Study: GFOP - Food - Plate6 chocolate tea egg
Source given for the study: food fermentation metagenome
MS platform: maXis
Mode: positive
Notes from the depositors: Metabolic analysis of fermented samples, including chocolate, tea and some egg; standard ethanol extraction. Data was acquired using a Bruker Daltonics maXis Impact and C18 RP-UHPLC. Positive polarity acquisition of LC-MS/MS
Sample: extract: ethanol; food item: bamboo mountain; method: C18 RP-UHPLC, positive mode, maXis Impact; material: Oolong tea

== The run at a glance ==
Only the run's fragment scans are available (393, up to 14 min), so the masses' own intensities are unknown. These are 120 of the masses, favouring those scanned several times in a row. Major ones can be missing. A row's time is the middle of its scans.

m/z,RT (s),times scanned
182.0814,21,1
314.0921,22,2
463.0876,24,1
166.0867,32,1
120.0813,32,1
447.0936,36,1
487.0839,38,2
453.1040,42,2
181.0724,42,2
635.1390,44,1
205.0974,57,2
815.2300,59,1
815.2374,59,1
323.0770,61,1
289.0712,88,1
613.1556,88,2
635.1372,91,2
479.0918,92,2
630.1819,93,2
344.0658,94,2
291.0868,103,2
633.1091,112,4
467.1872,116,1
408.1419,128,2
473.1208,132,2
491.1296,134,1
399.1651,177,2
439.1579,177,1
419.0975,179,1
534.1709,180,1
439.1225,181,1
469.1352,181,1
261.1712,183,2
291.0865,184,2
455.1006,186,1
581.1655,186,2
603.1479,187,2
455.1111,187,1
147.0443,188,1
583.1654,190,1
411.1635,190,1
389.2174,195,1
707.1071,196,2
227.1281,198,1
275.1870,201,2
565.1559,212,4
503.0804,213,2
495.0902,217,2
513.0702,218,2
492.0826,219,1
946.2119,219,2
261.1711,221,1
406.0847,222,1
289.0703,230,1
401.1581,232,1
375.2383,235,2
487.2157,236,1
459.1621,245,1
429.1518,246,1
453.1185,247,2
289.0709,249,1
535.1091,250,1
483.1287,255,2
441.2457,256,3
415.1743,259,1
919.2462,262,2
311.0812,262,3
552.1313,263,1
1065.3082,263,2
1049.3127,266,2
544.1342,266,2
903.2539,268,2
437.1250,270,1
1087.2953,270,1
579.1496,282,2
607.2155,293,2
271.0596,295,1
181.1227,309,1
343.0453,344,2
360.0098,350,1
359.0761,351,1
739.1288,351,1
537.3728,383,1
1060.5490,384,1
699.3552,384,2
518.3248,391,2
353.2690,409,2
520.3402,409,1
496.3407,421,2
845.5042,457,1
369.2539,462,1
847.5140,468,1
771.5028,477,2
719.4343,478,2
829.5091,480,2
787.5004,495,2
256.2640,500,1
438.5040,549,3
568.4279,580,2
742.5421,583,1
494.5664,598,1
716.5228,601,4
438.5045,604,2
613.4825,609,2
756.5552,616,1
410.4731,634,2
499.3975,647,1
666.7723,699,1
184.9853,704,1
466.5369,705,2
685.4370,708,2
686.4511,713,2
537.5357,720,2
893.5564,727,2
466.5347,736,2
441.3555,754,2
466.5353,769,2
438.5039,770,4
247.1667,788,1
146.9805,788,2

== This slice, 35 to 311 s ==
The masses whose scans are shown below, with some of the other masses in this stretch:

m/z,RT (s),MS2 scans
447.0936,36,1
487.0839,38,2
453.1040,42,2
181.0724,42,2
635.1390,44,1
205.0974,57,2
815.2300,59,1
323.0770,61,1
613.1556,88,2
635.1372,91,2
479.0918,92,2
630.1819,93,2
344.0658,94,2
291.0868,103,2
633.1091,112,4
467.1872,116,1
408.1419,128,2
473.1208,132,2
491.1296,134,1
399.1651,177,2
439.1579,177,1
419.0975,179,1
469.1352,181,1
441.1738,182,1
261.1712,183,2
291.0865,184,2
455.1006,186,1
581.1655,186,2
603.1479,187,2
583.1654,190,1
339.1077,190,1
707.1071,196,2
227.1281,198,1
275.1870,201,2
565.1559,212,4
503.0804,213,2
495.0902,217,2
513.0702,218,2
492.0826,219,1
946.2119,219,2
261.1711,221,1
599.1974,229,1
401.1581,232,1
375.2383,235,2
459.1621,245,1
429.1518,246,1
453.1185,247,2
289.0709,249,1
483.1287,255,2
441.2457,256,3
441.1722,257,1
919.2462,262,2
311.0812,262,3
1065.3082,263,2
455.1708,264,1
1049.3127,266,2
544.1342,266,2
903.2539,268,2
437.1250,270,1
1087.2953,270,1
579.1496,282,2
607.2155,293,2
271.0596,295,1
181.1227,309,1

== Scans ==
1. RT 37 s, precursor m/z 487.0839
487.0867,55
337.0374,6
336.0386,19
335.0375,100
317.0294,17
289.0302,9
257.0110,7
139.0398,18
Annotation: Ion formula probably C21H20NaO12+.
Fragment ions: 487.0867 C21H20NaO12+ precursor; 337.0374 C9H14NaO12+; 335.0375 C13H12NaO9+; 317.0294 C15H9O8+; 139.0398 C7H7O3+

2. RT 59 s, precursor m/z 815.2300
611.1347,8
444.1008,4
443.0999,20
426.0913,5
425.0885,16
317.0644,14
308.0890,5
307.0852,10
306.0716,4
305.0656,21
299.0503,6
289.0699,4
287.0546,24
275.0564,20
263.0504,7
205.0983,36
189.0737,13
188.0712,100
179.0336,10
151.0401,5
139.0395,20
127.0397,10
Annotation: Low-mass fragments fit 139.0395 C7H7O3+, 127.0397 C6H7O3+. No formula scored well. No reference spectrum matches.

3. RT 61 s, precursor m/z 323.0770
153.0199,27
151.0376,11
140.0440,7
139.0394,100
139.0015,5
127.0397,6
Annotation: Low-mass fragments fit 139.0394 C7H7O3+, 127.0397 C6H7O3+. No formula scored well. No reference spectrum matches.

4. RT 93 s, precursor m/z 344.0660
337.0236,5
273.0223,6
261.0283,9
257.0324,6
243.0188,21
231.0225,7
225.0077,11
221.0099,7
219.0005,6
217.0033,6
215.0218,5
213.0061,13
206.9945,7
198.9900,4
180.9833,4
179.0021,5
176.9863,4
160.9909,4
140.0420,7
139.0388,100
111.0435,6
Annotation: Low-mass fragments fit 139.0388 C7H7O3+. No formula scored well. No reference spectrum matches.

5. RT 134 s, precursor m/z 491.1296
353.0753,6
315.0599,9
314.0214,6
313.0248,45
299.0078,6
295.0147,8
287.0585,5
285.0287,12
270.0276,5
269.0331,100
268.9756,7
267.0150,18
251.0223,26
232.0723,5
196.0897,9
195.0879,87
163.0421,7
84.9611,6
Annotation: No formula scored well. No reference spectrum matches.

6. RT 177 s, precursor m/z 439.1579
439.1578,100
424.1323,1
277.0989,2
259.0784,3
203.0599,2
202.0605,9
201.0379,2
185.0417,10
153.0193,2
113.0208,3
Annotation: Ion formula probably C19H28NaO10+.
Ranked candidates for C19H28O10 [M+Na]+: COc1cc(C=CCO)ccc1OC(CO)COC1OC(CO)C(O)C(O)C1O: 0.20; none of these: 0.80
Fragment ions: 439.1578 C19H28NaO10+ precursor; 259.0784 C9H16NaO7+; 202.0605 C10H11NaO3+•; 201.0379 C6H10NaO6+; 185.0417 C6H10NaO5+; 153.0193 C7H5O4+; 113.0208 C3H6NaO3+

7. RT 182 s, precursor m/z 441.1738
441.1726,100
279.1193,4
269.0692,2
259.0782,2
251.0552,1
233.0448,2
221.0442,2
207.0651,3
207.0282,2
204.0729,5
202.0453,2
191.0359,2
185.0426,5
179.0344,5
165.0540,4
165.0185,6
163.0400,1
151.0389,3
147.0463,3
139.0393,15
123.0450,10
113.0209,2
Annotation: [M+Na]+ of C19H30O10; a weak lead is COc1cc(CCCO)ccc1OC(CO)COC1OC(CO)C(O)C(O)C1O or something close to it.
Ranked candidates for C19H30O10 [M+Na]+: COc1cc(CCCO)ccc1OC(CO)COC1OC(CO)C(O)C(O)C1O: 0.10; none of these: 0.90
Fragment ions: 441.1726 C19H30NaO10+ precursor; 233.0448 C12H9O5+; 221.0442 C11H9O5+; 207.0651 C11H11O4+; 185.0426 C6H10NaO5+; 179.0344 C9H7O4+; 165.0540 C9H9O3+; 165.0185 C8H5O4+; 163.0400 C9H7O3+; 151.0389 C8H7O3+; 139.0393 C7H7O3+; 123.0450 C7H7O2+; 113.0209 C3H6NaO3+

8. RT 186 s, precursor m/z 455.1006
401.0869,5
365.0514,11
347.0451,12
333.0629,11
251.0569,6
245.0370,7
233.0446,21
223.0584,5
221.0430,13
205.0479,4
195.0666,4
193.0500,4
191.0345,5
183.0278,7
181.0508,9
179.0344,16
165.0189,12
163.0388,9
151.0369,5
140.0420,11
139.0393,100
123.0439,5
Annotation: Low-mass fragments fit 139.0393 C7H7O3+, 123.0439 C7H7O2+. No formula scored well. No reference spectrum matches.

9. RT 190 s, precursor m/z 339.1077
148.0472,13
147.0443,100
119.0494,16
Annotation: [M+H]+ of C16H18O8; a weak lead is 4-P-Coumaroylquinic acid, O=C(C=Cc1ccc(O)cc1)OC1C(O)CC(O)(C(=O)O)CC1O or something close to it.
Fragment ions: 147.0443 C9H7O2+; 119.0494 C8H7O+

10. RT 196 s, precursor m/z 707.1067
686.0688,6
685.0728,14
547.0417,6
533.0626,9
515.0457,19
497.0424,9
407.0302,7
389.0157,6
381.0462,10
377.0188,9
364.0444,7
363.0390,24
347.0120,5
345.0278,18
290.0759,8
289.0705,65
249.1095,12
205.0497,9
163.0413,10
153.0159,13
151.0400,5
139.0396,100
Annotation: Low-mass fragments fit 139.0396 C7H7O3+. Candidate ion formulas, none certain: C28H28NaO20+ 0.47. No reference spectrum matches.

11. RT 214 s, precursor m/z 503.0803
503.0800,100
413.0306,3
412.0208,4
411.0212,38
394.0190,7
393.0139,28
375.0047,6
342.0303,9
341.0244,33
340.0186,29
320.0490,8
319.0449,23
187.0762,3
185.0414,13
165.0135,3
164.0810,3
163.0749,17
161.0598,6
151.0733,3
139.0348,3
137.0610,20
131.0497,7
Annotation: [M+Na]+ of C21H20O13; probably Myricetin-3-O-galactoside, O=c1c(OC2OC(CO)C(O)C(O)C2O)c(-c2cc(O)c(O)c(O)c2)oc2cc(O)cc(O)c12 or a near isomer. Likely class: Flavonoids.
Fragment ions: 503.0800 C21H20NaO13+ precursor; 411.0212 C16H11O13+ loss of C5H9Na; 340.0186 C15H9NaO8+•; 319.0449 C15H11O8+; 187.0762 C12H11O2+; 185.0414 C6H10NaO5+; 163.0749 C10H11O2+; 161.0598 C10H9O2+; 151.0733 C7H12NaO2+; 131.0497 C9H7O+

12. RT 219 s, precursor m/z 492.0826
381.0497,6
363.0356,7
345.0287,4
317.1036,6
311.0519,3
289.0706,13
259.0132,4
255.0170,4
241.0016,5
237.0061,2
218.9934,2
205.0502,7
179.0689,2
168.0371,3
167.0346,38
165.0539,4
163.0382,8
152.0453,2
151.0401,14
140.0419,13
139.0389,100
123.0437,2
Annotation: Low-mass fragments fit 139.0389 C7H7O3+. Candidate ion formulas, none certain: C22H17F3N3O5S+ 0.39. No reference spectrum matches.

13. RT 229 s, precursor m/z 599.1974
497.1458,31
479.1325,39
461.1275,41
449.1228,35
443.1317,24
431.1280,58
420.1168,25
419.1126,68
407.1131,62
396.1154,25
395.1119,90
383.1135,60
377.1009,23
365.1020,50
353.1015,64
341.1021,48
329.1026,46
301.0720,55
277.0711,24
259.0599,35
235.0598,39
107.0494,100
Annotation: Likely Phloretin + C-Hex, C-Hex, O=C(CCc1ccc(O)cc1)c1c(O)c(C2OC(CO)C(O)C(O)C2O)c(O)c(C2OC(CO)C(O)C(O)C2O)c1O (C27H34O15, [M+H]+).

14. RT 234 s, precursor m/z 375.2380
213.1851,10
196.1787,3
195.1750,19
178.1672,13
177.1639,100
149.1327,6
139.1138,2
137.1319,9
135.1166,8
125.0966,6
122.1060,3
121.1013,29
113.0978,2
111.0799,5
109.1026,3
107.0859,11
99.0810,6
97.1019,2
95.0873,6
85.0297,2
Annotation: [M+H]+ of C19H34O7; a weak lead is Tsangane L 3-glucoside, CC1=C(CCC(C)O)C(C)(C)CC(OC2OC(CO)C(O)C(O)C2O)C1 or something close to it. Likely class: Prenol lipids.
Ranked candidates for C19H34O7 [M+H]+: Tsangane L 3-glucoside, CC1=C(CCC(C)O)C(C)(C)CC(OC2OC(CO)C(O)C(O)C2O)C1: 0.34; CC1=C(CCC(C)OC2OC(CO)C(O)C(O)C2O)C(C)(C)CC(O)C1: 0.12; none of these: 0.54
Fragment ions: 213.1851 C13H25O2+; 195.1750 C13H23O+; 177.1639 C13H21+; 149.1327 C11H17+; 137.1319 C10H17+; 135.1166 C10H15+; 125.0966 C8H13O+; 121.1013 C9H13+; 111.0799 C7H11O+; 107.0859 C8H11+; 99.0810 C6H11O+

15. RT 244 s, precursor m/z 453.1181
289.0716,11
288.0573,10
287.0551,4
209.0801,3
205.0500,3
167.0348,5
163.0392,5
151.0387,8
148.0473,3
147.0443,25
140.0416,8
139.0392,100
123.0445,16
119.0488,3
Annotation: [M+H]+ of C24H20O9; a weak lead is Epigallocatechin 3-O-p-coumarate, O=C(C=Cc1ccc(O)cc1)OC1Cc2c(O)cc(O)cc2OC1c1cc(O)c(O)c(O)c1 or something close to it. Likely class: Flavonoids.
Ranked candidates for C24H20O9 [M+H]+: Epigallocatechin 3-O-p-coumarate, O=C(C=Cc1ccc(O)cc1)OC1Cc2c(O)cc(O)cc2OC1c1cc(O)c(O)c(O)c1: 0.38; none of these: 0.62
Fragment ions: 289.0716 C15H13O6+; 167.0348 C8H7O4+; 163.0392 C9H7O3+; 151.0387 C8H7O3+; 147.0443 C9H7O2+; 139.0392 C7H7O3+; 123.0445 C7H7O2+

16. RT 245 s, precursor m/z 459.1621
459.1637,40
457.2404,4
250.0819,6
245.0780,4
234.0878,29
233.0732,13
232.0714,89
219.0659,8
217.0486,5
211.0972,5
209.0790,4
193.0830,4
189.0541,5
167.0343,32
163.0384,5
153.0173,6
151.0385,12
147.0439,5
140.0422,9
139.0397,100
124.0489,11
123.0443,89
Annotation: Low-mass fragments fit 139.0397 C7H7O3+, 123.0443 C7H7O2+. No formula scored well. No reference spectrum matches.

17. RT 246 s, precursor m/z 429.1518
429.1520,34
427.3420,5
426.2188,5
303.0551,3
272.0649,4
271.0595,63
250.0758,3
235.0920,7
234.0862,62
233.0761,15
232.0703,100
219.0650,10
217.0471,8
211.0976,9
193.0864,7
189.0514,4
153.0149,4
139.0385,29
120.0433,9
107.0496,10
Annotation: Low-mass fragments fit 107.0496 C7H7O+. No formula scored well. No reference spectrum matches.

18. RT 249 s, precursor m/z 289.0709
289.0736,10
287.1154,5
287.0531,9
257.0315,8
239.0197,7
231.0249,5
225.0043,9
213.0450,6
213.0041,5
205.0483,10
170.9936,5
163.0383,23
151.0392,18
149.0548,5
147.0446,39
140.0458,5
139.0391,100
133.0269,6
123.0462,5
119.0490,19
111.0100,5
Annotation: Low-mass fragments fit 140.0458 C5H6N3O2+, 139.0391 C7H7O3+, 119.0490 C8H7O+. No formula scored well. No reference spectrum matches.

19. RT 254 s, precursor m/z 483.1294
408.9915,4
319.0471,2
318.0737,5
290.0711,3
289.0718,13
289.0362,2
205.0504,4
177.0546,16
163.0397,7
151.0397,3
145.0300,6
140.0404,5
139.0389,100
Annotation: [M+H]+ of C25H22O10; a weak lead is Epigallocatechin-3-O-ferulate, COc1cc(C=CC(=O)OC2Cc3c(O)cc(O)cc3OC2c2cc(O)c(O)c(O)c2)ccc1O or something close to it. Likely class: Flavonoids.
Ranked candidates for C25H22O10 [M+H]+: Epigallocatechin-3-O-ferulate, COc1cc(C=CC(=O)OC2Cc3c(O)cc(O)cc3OC2c2cc(O)c(O)c(O)c2)ccc1O: 0.36; none of these: 0.64
Fragment ions: 289.0718 C15H13O6+; 177.0546 C10H9O3+; 163.0397 C9H7O3+; 139.0389 C7H7O3+

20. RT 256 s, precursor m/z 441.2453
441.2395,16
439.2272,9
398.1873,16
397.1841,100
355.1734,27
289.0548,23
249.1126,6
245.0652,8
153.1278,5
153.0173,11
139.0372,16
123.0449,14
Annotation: C21H38NaO8+; most likely C21H38O8 as [M+Na]+. No structure assigned.
Fragment ions: 397.1841 C18H30NaO8+ loss of C3H8; 355.1734 C16H28NaO7+ loss of C5H10O; 245.0652 C10H13O7+; 153.1278 C10H17O+; 139.0372 C5H8NaO3+; 123.0449 C7H7O2+

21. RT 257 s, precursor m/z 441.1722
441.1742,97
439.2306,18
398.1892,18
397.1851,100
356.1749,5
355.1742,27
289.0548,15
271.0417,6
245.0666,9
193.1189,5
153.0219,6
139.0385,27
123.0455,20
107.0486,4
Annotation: C19H30NaO10+; most likely C19H30O10 as [M+Na]+. No structure assigned.
Fragment ions: 441.1742 C19H30NaO10+ precursor; 397.1851 C18H30NaO8+ loss of CO2; 355.1742 C16H28NaO7+ loss of C3H2O3; 245.0666 C10H13O7+; 139.0385 C7H7O3+; 107.0486 C7H7O+

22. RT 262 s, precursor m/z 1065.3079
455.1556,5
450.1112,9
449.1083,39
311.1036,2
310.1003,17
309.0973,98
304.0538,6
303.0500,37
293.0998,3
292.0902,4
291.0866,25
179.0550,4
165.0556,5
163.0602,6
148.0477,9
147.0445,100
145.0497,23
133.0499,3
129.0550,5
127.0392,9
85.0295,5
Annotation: [M+H]+ of C48H56O27; a weak lead is CC1OC(Oc2cc(O)c3c(=O)c(OC4OC(COC5OC(C)C(OC(=O)C=Cc6ccc(O)cc6)C(OC6OC(CO)C(O)C(O)C6O)C5O)C(O)C(O)C4O)c(-c4ccc(O)c(O)c4)oc3c2)C(O)C(O)C1O or something close to it. Likely class: Flavonoids.
Fragment ions: 455.1556 C21H27O11+; 449.1083 C21H21O11+; 309.0973 C15H17O7+; 303.0500 C15H11O7+; 291.0866 C15H15O6+; 165.0556 C9H9O3+; 163.0602 C6H11O5+; 147.0445 C9H7O2+; 145.0497 C6H9O4+; 129.0550 C6H9O3+; 127.0392 C6H7O3+; 85.0295 C4H5O2+

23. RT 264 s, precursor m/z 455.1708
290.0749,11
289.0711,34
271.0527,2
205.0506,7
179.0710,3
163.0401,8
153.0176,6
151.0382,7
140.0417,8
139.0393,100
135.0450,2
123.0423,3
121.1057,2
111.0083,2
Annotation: Ion formula probably C25H27O8+.
Fragment ions: 289.0711 C15H13O6+; 205.0506 C11H9O4+; 163.0401 C9H7O3+; 153.0176 C7H5O4+; 139.0393 C7H7O3+

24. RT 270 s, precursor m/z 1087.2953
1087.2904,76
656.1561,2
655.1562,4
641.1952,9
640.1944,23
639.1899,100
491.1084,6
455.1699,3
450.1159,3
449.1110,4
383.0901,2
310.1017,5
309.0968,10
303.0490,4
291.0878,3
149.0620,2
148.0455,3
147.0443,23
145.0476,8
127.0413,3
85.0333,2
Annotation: Ion formula probably C48H56NaO27+. This ion alone may not settle the call.
Fragment ions: 1087.2904 C48H56NaO27+ precursor; 639.1899 C27H36NaO16+; 449.1110 C12H26NaO16+; 309.0968 C15H17O7+; 147.0443 C9H7O2+; 145.0476 C4H10NaO4+

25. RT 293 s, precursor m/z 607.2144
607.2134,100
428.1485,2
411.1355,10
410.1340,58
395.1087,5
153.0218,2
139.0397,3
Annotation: C31H36NaO11+; most likely C31H36O11 as [M+Na]+. No structure assigned. Likely class: Furanoid lignans.
Ranked candidates for C31H36O11 [M+Na]+: buddlenol B, COc1cc(C(O)C(CO)Oc2c(OC)cc(C3Oc4c(OC)cc(C=CCO)cc4C3CO)cc2OC)ccc1O: 0.25; Hedyotol C, COc1cc(C(O)C(CO)Oc2c(OC)cc(C3OCC4C(c5ccc(O)c(OC)c5)OCC34)cc2OC)ccc1O: 0.23; none of these: 0.52
Fragment ions: 607.2134 C31H36NaO11+ precursor; 410.1340 C21H23NaO7+•; 139.0397 C7H7O3+

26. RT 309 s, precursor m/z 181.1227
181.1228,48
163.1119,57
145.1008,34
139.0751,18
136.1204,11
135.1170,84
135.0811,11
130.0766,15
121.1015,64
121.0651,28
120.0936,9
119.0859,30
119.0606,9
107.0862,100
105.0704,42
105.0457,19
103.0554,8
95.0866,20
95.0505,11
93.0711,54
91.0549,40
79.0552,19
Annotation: Likely Dihydroactinidiolide, CC1(C)CCCC2(C)OC(=O)C=C12 (C11H16O2, [M+H]+). Likely class: Benzofurans.
Ranked candidates for C11H16O2 [M+H]+: Dihydroactinidiolide, CC1(C)CCCC2(C)OC(=O)C=C12: 0.80; none of these: 0.20
Fragment ions: 181.1228 C11H17O2+ precursor; 163.1119 C11H15O+ loss of H2O; 145.1008 C11H13+ loss of 2 H2O; 139.0751 C8H11O2+ loss of C3H6; 135.1170 C10H15+ loss of CH2O2; 135.0811 C9H11O+ loss of C2H6O; 121.1015 C9H13+ loss of C2H4O2; 121.0651 C8H9O+ loss of C3H8O; 119.0859 C9H11+ loss of C2H6O2; 107.0862 C8H11+ loss of C3H6O2; 105.0704 C8H9+ loss of C3H8O2; 103.0554 C8H7+; 95.0866 C7H11+ loss of C4H6O2; 91.0549 C7H7+ loss of C4H10O2; 79.0552 C6H7+

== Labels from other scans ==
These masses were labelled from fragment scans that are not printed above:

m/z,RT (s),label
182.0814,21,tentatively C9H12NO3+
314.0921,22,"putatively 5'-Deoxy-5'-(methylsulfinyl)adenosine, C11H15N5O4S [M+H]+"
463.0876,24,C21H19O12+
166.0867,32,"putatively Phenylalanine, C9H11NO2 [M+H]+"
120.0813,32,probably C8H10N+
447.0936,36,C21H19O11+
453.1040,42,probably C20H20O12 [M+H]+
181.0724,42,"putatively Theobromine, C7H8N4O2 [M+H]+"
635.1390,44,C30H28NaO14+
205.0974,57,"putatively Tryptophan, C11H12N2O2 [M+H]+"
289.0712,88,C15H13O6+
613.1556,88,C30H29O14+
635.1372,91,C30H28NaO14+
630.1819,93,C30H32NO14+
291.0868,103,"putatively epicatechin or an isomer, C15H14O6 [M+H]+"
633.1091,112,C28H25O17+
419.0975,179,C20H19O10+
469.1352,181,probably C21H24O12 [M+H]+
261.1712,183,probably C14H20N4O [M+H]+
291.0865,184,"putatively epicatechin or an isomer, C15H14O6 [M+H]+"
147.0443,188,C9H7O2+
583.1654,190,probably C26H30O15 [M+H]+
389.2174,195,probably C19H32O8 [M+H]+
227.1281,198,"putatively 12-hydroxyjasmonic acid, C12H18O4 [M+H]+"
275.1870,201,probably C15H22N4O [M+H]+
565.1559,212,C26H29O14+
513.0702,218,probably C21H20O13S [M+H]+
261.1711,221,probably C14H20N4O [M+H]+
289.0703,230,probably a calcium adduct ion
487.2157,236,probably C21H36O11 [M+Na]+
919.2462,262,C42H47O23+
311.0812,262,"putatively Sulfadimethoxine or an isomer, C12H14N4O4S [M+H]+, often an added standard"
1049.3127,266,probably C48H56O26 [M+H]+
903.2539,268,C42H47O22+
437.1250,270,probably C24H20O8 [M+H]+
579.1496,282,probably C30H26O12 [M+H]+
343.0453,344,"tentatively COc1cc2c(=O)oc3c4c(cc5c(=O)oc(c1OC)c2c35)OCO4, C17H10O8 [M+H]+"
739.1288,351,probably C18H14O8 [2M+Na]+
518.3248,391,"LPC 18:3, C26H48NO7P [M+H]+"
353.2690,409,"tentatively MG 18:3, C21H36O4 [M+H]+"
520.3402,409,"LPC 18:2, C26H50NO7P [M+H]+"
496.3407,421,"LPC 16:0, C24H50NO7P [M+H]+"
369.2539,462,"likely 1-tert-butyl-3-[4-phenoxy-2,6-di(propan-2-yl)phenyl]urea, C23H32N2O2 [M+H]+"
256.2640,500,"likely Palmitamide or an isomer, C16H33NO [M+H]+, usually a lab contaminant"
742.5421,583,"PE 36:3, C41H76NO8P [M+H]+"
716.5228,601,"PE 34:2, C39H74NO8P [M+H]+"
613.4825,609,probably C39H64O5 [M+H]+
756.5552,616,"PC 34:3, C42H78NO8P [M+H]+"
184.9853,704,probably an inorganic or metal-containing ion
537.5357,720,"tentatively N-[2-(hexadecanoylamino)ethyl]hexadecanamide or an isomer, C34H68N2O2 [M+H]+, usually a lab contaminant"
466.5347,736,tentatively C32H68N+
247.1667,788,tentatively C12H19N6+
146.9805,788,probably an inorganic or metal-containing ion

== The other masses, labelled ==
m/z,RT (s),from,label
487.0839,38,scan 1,tentatively C21H20NaO12+
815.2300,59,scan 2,not assigned
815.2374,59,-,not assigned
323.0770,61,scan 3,not assigned
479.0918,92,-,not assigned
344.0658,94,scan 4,not assigned
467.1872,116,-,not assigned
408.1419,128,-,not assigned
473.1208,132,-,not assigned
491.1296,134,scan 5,not assigned
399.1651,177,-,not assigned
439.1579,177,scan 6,tentatively C19H28NaO10+
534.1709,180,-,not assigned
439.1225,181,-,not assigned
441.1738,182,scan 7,"tentatively COc1cc(CCCO)ccc1OC(CO)COC1OC(CO)C(O)C(O)C1O or an isomer, C19H30O10 [M+Na]+"
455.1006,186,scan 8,not assigned
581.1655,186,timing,probably [2M+H]+ of the molecule that gives 291.0865 (putatively epicatechin or an isomer)
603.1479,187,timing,probably [2M+Na]+ of the molecule that gives 291.0865 (putatively epicatechin or an isomer)
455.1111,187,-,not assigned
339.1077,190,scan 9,"tentatively 4-P-Coumaroylquinic acid or an isomer, C16H18O8 [M+H]+"
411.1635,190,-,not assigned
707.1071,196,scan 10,not assigned
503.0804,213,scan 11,"likely Myricetin-3-O-galactoside or an isomer, C21H20O13 [M+Na]+"
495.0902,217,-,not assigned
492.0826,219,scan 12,not assigned
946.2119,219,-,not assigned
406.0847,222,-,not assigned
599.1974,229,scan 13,"likely Phloretin + C-Hex, C-Hex, C27H34O15 [M+H]+"
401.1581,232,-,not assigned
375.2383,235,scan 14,"tentatively Tsangane L 3-glucoside or an isomer, C19H34O7 [M+H]+"
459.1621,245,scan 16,not assigned
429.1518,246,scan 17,not assigned
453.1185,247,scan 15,"tentatively Epigallocatechin 3-O-p-coumarate or an isomer, C24H20O9 [M+H]+"
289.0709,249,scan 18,not assigned
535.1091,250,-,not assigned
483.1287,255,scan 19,"tentatively Epigallocatechin-3-O-ferulate or an isomer, C25H22O10 [M+H]+"
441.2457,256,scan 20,probably C21H38O8 [M+Na]+
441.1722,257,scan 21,probably C19H30O10 [M+Na]+
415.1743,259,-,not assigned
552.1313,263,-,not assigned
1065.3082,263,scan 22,"tentatively CC1OC(Oc2cc(O)c3c(=O)c(OC4OC(COC5OC(C)C(OC(=O)C=Cc6ccc(O)cc6)C(OC6OC(CO)C(O)C(O)C6O)C5O)C(O)C(O)C4O)c(-c4ccc(O)c(O)c4)oc3c2)C(O)C(O)C1O or an isomer, C48H56O27 [M+H]+"
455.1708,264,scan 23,tentatively C25H27O8+
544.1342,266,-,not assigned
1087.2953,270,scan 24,tentatively C48H56NaO27+
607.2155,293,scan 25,probably C31H36O11 [M+Na]+
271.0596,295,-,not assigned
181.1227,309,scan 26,"likely Dihydroactinidiolide, C11H16O2 [M+H]+"
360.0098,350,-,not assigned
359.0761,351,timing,probably [M+H]+ of the molecule that gives 739.1288 (C18H14O8)
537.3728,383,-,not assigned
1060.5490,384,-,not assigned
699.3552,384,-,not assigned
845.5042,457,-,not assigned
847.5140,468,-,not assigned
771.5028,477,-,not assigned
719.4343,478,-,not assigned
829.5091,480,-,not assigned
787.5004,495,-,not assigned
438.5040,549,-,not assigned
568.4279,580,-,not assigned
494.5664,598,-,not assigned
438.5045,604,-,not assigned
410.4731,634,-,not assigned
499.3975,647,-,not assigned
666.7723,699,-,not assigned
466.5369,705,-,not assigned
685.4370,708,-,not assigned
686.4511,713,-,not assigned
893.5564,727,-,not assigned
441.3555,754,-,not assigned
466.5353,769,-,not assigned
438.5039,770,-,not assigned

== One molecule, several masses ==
- At 184 s, 3 masses probably come from one molecule, putatively epicatechin or an isomer (C15H14O6): 291.0865 [M+H]+, 581.1655 [2M+H]+ and 603.1479 [2M+Na]+.
- At 351 s, 2 masses probably come from one molecule, C18H14O8: 739.1288 [2M+Na]+ and 359.0761 [M+H]+.